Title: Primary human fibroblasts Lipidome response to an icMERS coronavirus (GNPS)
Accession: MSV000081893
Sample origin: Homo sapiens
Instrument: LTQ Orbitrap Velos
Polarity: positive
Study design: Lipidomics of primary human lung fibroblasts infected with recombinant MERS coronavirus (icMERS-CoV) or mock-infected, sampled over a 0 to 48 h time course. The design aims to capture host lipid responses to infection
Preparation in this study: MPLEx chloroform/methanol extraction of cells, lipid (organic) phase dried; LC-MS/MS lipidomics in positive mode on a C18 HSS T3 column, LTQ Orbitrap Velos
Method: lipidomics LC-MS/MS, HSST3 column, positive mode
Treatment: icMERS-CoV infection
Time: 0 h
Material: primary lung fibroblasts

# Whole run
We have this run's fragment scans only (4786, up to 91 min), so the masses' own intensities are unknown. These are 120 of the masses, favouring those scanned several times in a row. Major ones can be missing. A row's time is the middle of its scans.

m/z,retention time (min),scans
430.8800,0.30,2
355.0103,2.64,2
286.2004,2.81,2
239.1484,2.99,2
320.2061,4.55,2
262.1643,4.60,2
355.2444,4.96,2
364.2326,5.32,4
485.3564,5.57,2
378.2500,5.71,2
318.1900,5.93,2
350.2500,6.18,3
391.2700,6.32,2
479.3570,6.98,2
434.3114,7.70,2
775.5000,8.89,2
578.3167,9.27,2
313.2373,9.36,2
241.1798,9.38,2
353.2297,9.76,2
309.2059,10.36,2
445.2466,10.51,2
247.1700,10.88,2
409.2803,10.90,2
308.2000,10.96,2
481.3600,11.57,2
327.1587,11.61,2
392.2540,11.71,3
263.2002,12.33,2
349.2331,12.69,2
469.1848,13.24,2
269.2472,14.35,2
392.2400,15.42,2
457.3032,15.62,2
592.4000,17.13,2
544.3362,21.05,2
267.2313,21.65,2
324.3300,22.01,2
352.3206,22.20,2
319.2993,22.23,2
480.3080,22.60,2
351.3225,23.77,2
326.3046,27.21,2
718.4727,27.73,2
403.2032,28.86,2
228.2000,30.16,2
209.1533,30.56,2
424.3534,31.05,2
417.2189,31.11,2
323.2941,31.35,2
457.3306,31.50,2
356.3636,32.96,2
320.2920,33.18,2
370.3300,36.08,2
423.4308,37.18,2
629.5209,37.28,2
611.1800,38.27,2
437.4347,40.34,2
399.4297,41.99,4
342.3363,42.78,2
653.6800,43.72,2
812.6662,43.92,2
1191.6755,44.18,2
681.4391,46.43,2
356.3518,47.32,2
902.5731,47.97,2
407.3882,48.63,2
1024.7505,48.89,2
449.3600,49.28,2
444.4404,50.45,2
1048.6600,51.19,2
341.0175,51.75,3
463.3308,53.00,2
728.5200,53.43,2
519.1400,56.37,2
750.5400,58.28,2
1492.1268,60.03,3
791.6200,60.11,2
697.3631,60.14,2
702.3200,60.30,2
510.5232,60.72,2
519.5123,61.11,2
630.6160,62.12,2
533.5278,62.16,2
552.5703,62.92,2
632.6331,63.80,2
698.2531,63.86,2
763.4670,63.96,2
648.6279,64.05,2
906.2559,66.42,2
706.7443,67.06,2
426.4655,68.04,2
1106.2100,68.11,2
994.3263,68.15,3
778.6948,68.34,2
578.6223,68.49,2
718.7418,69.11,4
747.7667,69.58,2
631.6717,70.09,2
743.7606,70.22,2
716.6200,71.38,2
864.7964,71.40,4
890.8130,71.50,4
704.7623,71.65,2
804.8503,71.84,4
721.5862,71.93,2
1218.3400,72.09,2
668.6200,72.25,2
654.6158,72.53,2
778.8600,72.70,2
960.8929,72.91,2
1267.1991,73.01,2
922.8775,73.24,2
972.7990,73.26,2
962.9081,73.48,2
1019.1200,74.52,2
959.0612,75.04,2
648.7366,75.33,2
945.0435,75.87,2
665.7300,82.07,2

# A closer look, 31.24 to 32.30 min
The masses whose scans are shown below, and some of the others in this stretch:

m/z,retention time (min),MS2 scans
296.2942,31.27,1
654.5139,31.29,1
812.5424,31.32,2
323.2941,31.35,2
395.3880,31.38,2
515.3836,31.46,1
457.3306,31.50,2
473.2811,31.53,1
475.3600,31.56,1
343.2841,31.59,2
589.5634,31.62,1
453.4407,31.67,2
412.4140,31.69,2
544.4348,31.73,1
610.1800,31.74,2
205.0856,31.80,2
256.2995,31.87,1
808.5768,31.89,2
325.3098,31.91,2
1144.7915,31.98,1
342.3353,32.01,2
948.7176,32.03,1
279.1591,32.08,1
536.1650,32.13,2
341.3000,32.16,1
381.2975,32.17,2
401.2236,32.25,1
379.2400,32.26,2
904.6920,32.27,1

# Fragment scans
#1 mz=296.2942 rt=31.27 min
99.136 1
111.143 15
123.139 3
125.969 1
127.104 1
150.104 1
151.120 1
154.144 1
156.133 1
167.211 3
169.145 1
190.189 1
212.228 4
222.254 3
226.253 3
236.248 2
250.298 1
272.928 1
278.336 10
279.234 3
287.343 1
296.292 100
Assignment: Tentative composition C19H38NO+. This scan alone may not settle the call.

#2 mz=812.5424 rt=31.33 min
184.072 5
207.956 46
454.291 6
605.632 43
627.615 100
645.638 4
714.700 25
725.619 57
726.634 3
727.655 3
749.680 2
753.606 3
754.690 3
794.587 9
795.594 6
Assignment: Tentative composition C44H79NO10P+. Some main peaks are unassigned, so the spectrum may be mixed.

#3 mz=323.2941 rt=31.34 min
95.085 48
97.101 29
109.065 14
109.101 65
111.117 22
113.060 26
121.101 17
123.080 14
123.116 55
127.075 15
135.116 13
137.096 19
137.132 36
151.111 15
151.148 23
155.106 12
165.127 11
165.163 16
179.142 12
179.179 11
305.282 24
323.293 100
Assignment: C21H39O2+; most likely C21H38O2 as [M+H]+. No structure assigned. Estimated probability 0.80.
Fragment ions:
- m/z 95.085 C7H11+
- m/z 97.101 C7H13+
- m/z 109.065 C7H9O+
- m/z 109.101 C8H13+
- m/z 111.117 C8H15+
- m/z 113.060 C6H9O2+
- m/z 121.101 C9H13+
- m/z 123.080 C8H11O+
- m/z 123.116 C9H15+
- m/z 127.075 C7H11O2+
- m/z 135.116 C10H15+
- m/z 137.096 C9H13O+
- m/z 137.132 C10H17+
- m/z 151.111 C10H15O+
- m/z 151.148 C11H19+
- m/z 155.106 C9H15O2+
- m/z 165.127 C11H17O+
- m/z 165.163 C12H21+
- m/z 179.142 C12H19O+
- m/z 179.179 C13H23+
- m/z 305.282 C21H37O+
- m/z 323.293 precursor

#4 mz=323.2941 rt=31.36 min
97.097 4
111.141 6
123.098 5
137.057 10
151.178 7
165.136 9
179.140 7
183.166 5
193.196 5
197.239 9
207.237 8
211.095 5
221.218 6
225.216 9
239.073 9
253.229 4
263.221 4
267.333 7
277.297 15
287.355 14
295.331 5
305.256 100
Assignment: Ion formula C21H39O2+; adduct and structure open. This scan alone may not settle the call. Some main peaks are unassigned, so the spectrum may be mixed.

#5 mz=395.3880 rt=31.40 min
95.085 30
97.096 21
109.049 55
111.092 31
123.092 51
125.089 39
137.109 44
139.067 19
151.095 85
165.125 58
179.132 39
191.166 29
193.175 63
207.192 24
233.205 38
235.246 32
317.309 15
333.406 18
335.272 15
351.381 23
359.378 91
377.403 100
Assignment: Tentative composition C26H51O2+. This scan alone may not settle the call. Some main peaks are unassigned, so the spectrum may be mixed.

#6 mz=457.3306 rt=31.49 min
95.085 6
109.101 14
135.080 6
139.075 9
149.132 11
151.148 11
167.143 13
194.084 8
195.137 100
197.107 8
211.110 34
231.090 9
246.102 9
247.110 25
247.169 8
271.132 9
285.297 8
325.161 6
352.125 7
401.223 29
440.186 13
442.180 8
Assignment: Low-mass fragments fit 151.148 C11H19+, 109.101 C8H13+, 95.085 C7H11+.

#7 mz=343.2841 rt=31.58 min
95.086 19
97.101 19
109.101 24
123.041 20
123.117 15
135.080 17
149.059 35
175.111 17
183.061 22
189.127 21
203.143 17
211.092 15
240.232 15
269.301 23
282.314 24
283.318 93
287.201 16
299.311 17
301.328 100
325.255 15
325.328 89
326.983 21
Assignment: Low-mass fragments fit 123.117 C9H15+, 109.101 C8H13+, 97.101 C7H13+, 95.086 C7H11+.

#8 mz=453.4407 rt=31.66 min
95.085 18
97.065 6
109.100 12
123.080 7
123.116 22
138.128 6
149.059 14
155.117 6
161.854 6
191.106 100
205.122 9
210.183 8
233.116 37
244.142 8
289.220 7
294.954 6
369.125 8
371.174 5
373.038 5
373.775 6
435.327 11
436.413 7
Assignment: Low-mass fragments fit 138.128 C9H16N+, 95.085 C7H11+.

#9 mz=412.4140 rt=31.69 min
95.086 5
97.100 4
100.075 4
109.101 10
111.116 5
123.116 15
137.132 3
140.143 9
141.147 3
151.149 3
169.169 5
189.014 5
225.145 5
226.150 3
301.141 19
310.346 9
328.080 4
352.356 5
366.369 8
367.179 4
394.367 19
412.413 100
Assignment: Tentative composition C26H54NO2+. This scan alone may not settle the call.

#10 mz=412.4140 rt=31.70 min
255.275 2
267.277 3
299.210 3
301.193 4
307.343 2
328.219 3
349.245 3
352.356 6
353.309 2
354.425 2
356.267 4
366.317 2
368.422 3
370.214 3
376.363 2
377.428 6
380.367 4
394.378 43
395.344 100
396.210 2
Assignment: Tentative composition C26H54NO2+. This scan alone may not settle the call. Some main peaks are unassigned, so the spectrum may be mixed.

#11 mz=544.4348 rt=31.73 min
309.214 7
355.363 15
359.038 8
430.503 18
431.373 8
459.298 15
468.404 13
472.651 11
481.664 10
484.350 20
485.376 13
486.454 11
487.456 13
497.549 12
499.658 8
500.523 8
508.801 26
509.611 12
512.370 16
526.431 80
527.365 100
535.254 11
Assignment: Tentative composition C34H58NO4+. This scan alone may not settle the call.

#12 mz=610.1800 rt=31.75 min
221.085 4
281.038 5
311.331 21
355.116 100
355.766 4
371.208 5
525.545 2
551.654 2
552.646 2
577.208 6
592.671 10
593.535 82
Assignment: Reads as siloxane background ion. This scan alone may not settle the call. Estimated probability 0.93.

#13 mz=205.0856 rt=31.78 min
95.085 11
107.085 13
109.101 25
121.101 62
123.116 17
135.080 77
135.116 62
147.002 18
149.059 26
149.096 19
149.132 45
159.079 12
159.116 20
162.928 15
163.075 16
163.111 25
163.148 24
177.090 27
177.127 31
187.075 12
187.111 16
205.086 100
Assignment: Ion formula C12H13O3+; adduct and structure open.

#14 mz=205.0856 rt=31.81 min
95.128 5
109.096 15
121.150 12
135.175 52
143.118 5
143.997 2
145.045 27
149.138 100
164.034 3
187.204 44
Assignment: Ion formula C12H13O3+; adduct and structure open. This scan alone may not settle the call. Some main peaks are unassigned, so the spectrum may be mixed.

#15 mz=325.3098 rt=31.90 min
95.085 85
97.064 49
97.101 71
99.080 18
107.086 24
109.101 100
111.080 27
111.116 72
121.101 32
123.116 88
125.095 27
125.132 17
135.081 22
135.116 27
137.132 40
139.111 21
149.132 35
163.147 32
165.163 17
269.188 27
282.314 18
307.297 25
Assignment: C21H41O2+; most likely C21H40O2 as [M+H]+. No structure assigned. Estimated probability 0.84.
Fragment ions:
- m/z 95.085 C7H11+
- m/z 97.064 C6H9O+
- m/z 97.101 C7H13+
- m/z 99.080 C6H11O+
- m/z 107.086 C8H11+
- m/z 109.101 C8H13+
- m/z 111.080 C7H11O+
- m/z 111.116 C8H15+
- m/z 121.101 C9H13+
- m/z 123.116 C9H15+
- m/z 125.095 C8H13O+
- m/z 125.132 C9H17+
- m/z 135.116 C10H15+
- m/z 137.132 C10H17+
- m/z 139.111 C9H15O+
- m/z 149.132 C11H17+
- m/z 163.147 C12H19+
- m/z 165.163 C12H21+
- m/z 307.297 C21H39O+

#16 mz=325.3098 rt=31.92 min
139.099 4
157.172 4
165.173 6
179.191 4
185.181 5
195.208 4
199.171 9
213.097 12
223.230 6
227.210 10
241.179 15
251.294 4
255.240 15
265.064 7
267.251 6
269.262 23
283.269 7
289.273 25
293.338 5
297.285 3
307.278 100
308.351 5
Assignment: Tentative composition C21H41O2+. This scan alone may not settle the call. Some main peaks are unassigned, so the spectrum may be mixed.

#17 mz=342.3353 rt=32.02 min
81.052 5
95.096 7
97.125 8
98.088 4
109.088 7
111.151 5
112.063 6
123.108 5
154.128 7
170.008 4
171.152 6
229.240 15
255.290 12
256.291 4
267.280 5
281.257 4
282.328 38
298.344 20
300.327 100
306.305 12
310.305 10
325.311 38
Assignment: Losses from the precursor: NH3 to 325.311, C2H2O to 300.327, CO2 to 298.344. Ranked ion formulas (unconfirmed): C21H44NO2+ 0.89. If right, neutral C21H43NO2, [M+H]+. Assuming C21H44NO2+: assigned product ions: 325.311 C21H41O2+, 300.327 C19H42NO+, 298.344 C20H44N+.

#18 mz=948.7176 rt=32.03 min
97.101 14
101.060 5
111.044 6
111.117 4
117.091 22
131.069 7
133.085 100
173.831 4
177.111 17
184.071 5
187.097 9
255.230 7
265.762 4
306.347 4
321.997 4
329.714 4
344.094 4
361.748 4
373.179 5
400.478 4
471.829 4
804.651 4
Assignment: C48H102NO16+; most likely C48H98O16 as [M+NH4]+. No structure assigned. Estimated probability 0.89. Class: Organooxygen compounds.
Fragment ions:
- m/z 97.101 C7H13+
- m/z 101.060 C5H9O2+
- m/z 111.044 C6H7O2+
- m/z 111.117 C8H15+
- m/z 117.091 C6H13O2+
- m/z 131.069 C6H11O3+
- m/z 133.085 C6H13O3+
- m/z 177.111 C8H17O4+
- m/z 187.097 C9H15O4+
- m/z 255.230 C16H31O2+
- m/z 373.179 C25H25O3+
- m/z 804.651 C45H90NO10+

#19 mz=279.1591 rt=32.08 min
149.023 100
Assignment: [M+H]+ of C16H22O4; a weak lead is Dibutyl phthalate, CCCCOC(=O)c1ccccc1C(=O)OCCCC or something close to it. Estimated probability 0.52. Class: Benzene and substituted derivatives.
Fragment ions:
- m/z 149.023 C8H5O3+

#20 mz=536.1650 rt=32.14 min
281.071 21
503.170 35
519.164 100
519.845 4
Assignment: Reads as siloxane background ion. This scan alone may not settle the call. Estimated probability 0.93.

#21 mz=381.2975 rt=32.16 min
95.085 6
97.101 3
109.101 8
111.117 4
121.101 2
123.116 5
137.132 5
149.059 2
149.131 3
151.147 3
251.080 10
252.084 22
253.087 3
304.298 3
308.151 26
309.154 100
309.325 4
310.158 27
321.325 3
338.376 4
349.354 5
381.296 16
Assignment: Tentative composition C21H42NaO4+. This scan alone may not settle the call. Some main peaks are unassigned, so the spectrum may be mixed.

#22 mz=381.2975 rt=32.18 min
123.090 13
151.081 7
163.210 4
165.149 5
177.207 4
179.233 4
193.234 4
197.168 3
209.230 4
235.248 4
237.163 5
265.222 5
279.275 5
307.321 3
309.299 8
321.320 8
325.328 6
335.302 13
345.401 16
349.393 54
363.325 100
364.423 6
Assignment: Tentative composition C21H42NaO4+. This scan alone may not settle the call.

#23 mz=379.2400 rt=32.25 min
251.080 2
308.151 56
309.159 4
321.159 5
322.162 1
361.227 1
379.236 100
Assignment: [M+H]+ of C24H30N2O2; a weak lead is 1,4-bis(pentylamino)anthracene-9,10-dione, CCCCCNc1ccc(NCCCCC)c2c1C(=O)c1ccccc1C2=O or something close to it. Estimated probability 0.53.
Structure candidates for C24H30N2O2 [M+H]+, most likely first:
- 1,4-bis(pentylamino)anthracene-9,10-dione, CCCCCNc1ccc(NCCCCC)c2c1C(=O)c1ccccc1C2=O: 30%
- 1,4-bis(3-methylbutylamino)anthracene-9,10-dione, CC(C)CCNc1ccc(NCCC(C)C)c2c1C(=O)c1ccccc1C2=O: 5%
- 1,4-bis(2-methylbutylamino)anthracene-9,10-dione, CCC(C)CNc1ccc(NCC(C)CC)c2c1C(=O)c1ccccc1C2=O: 4%
- 1,5-bis(pentylamino)anthracene-9,10-dione, CCCCCNc1cccc2c1C(=O)c1cccc(NCCCCC)c1C2=O: 3%
- none of these: 58%
Fragment ions:
- m/z 309.159 C19H21N2O2+
- m/z 321.159 C20H21N2O2+
- m/z 379.236 precursor

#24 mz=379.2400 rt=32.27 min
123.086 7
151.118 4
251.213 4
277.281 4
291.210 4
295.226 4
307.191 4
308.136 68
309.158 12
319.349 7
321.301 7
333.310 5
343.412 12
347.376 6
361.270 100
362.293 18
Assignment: Ion formula C24H31N2O2+; adduct and structure open. This scan alone may not settle the call.

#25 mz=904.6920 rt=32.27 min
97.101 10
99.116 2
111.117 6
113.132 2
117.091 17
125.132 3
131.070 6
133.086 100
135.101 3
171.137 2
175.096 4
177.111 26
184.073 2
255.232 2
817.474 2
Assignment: [M+NH4]+ of C46H94O15; a weak lead is CCCCCCCCCCCCCCCCCCOCCOCCOCCOCCOCCOCCOCCOCCOCCOCCOCCOCCOCCOCCO or something close to it. Estimated probability 0.52.
Structure candidates for C46H94O15 [M+NH4]+, most likely first:
- CCCCCCCCCCCCCCCCCCOCCOCCOCCOCCOCCOCCOCCOCCOCCOCCOCCOCCOCCOCCO: 36%
- none of these: 64%
Fragment ions:
- m/z 97.101 C7H13+
- m/z 111.117 C8H15+
- m/z 117.091 C6H13O2+
- m/z 131.070 C6H11O3+
- m/z 133.086 C6H13O3+
- m/z 177.111 C8H17O4+

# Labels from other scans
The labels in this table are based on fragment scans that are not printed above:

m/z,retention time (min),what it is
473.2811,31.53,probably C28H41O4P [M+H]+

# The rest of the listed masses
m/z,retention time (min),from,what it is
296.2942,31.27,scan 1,tentatively C19H38NO+
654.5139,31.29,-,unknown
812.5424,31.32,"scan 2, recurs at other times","tentatively C44H79NO10P+ (the spectrum may be mixed) (perhaps background, or a peak's tail)"
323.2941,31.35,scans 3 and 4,probably C21H38O2 [M+H]+
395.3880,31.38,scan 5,tentatively C26H51O2+ (the spectrum may be mixed)
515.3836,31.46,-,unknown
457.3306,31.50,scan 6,unknown
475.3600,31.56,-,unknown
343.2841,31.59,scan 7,unknown
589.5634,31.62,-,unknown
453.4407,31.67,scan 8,unknown
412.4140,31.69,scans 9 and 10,tentatively C26H54NO2+
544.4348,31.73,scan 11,tentatively C34H58NO4+
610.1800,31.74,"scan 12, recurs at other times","probably a siloxane background ion (perhaps background, or a peak's tail)"
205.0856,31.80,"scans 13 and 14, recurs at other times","probably C12H13O3+ (perhaps background, or a peak's tail)"
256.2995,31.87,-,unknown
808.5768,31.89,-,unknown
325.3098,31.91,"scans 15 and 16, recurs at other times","probably C21H40O2 [M+H]+ (perhaps background, or a peak's tail)"
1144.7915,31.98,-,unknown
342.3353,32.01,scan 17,unknown
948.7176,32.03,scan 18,probably C48H98O16 [M+NH4]+
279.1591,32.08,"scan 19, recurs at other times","tentatively Dibutyl phthalate or an isomer, C16H22O4 [M+H]+, usually a lab contaminant (perhaps background, or a peak's tail)"
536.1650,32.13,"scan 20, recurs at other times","probably a siloxane background ion (perhaps background, or a peak's tail)"
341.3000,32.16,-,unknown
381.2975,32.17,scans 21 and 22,tentatively C21H42NaO4+ (the spectrum may be mixed)
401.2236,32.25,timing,"probably [M+Na]+ of the molecule that gives 379.2400 (tentatively 1,4-bis(pentylamino)anthracene-9,10-dione or an isomer), usually a lab contaminant"
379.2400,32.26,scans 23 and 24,"tentatively 1,4-bis(pentylamino)anthracene-9,10-dione or an isomer, C24H30N2O2 [M+H]+, usually a lab contaminant"
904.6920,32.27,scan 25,"tentatively CCCCCCCCCCCCCCCCCCOCCOCCOCCOCCOCCOCCOCCOCCOCCOCCOCCOCCOCCOCCO or an isomer, C46H94O15 [M+NH4]+, usually a lab contaminant"

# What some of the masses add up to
- At 32.26 min, 2 masses probably come from one molecule, tentatively 1,4-bis(pentylamino)anthracene-9,10-dione or an isomer (C24H30N2O2), usually a lab contaminant: 379.2400 [M+H]+ and 401.2236 [M+Na]+.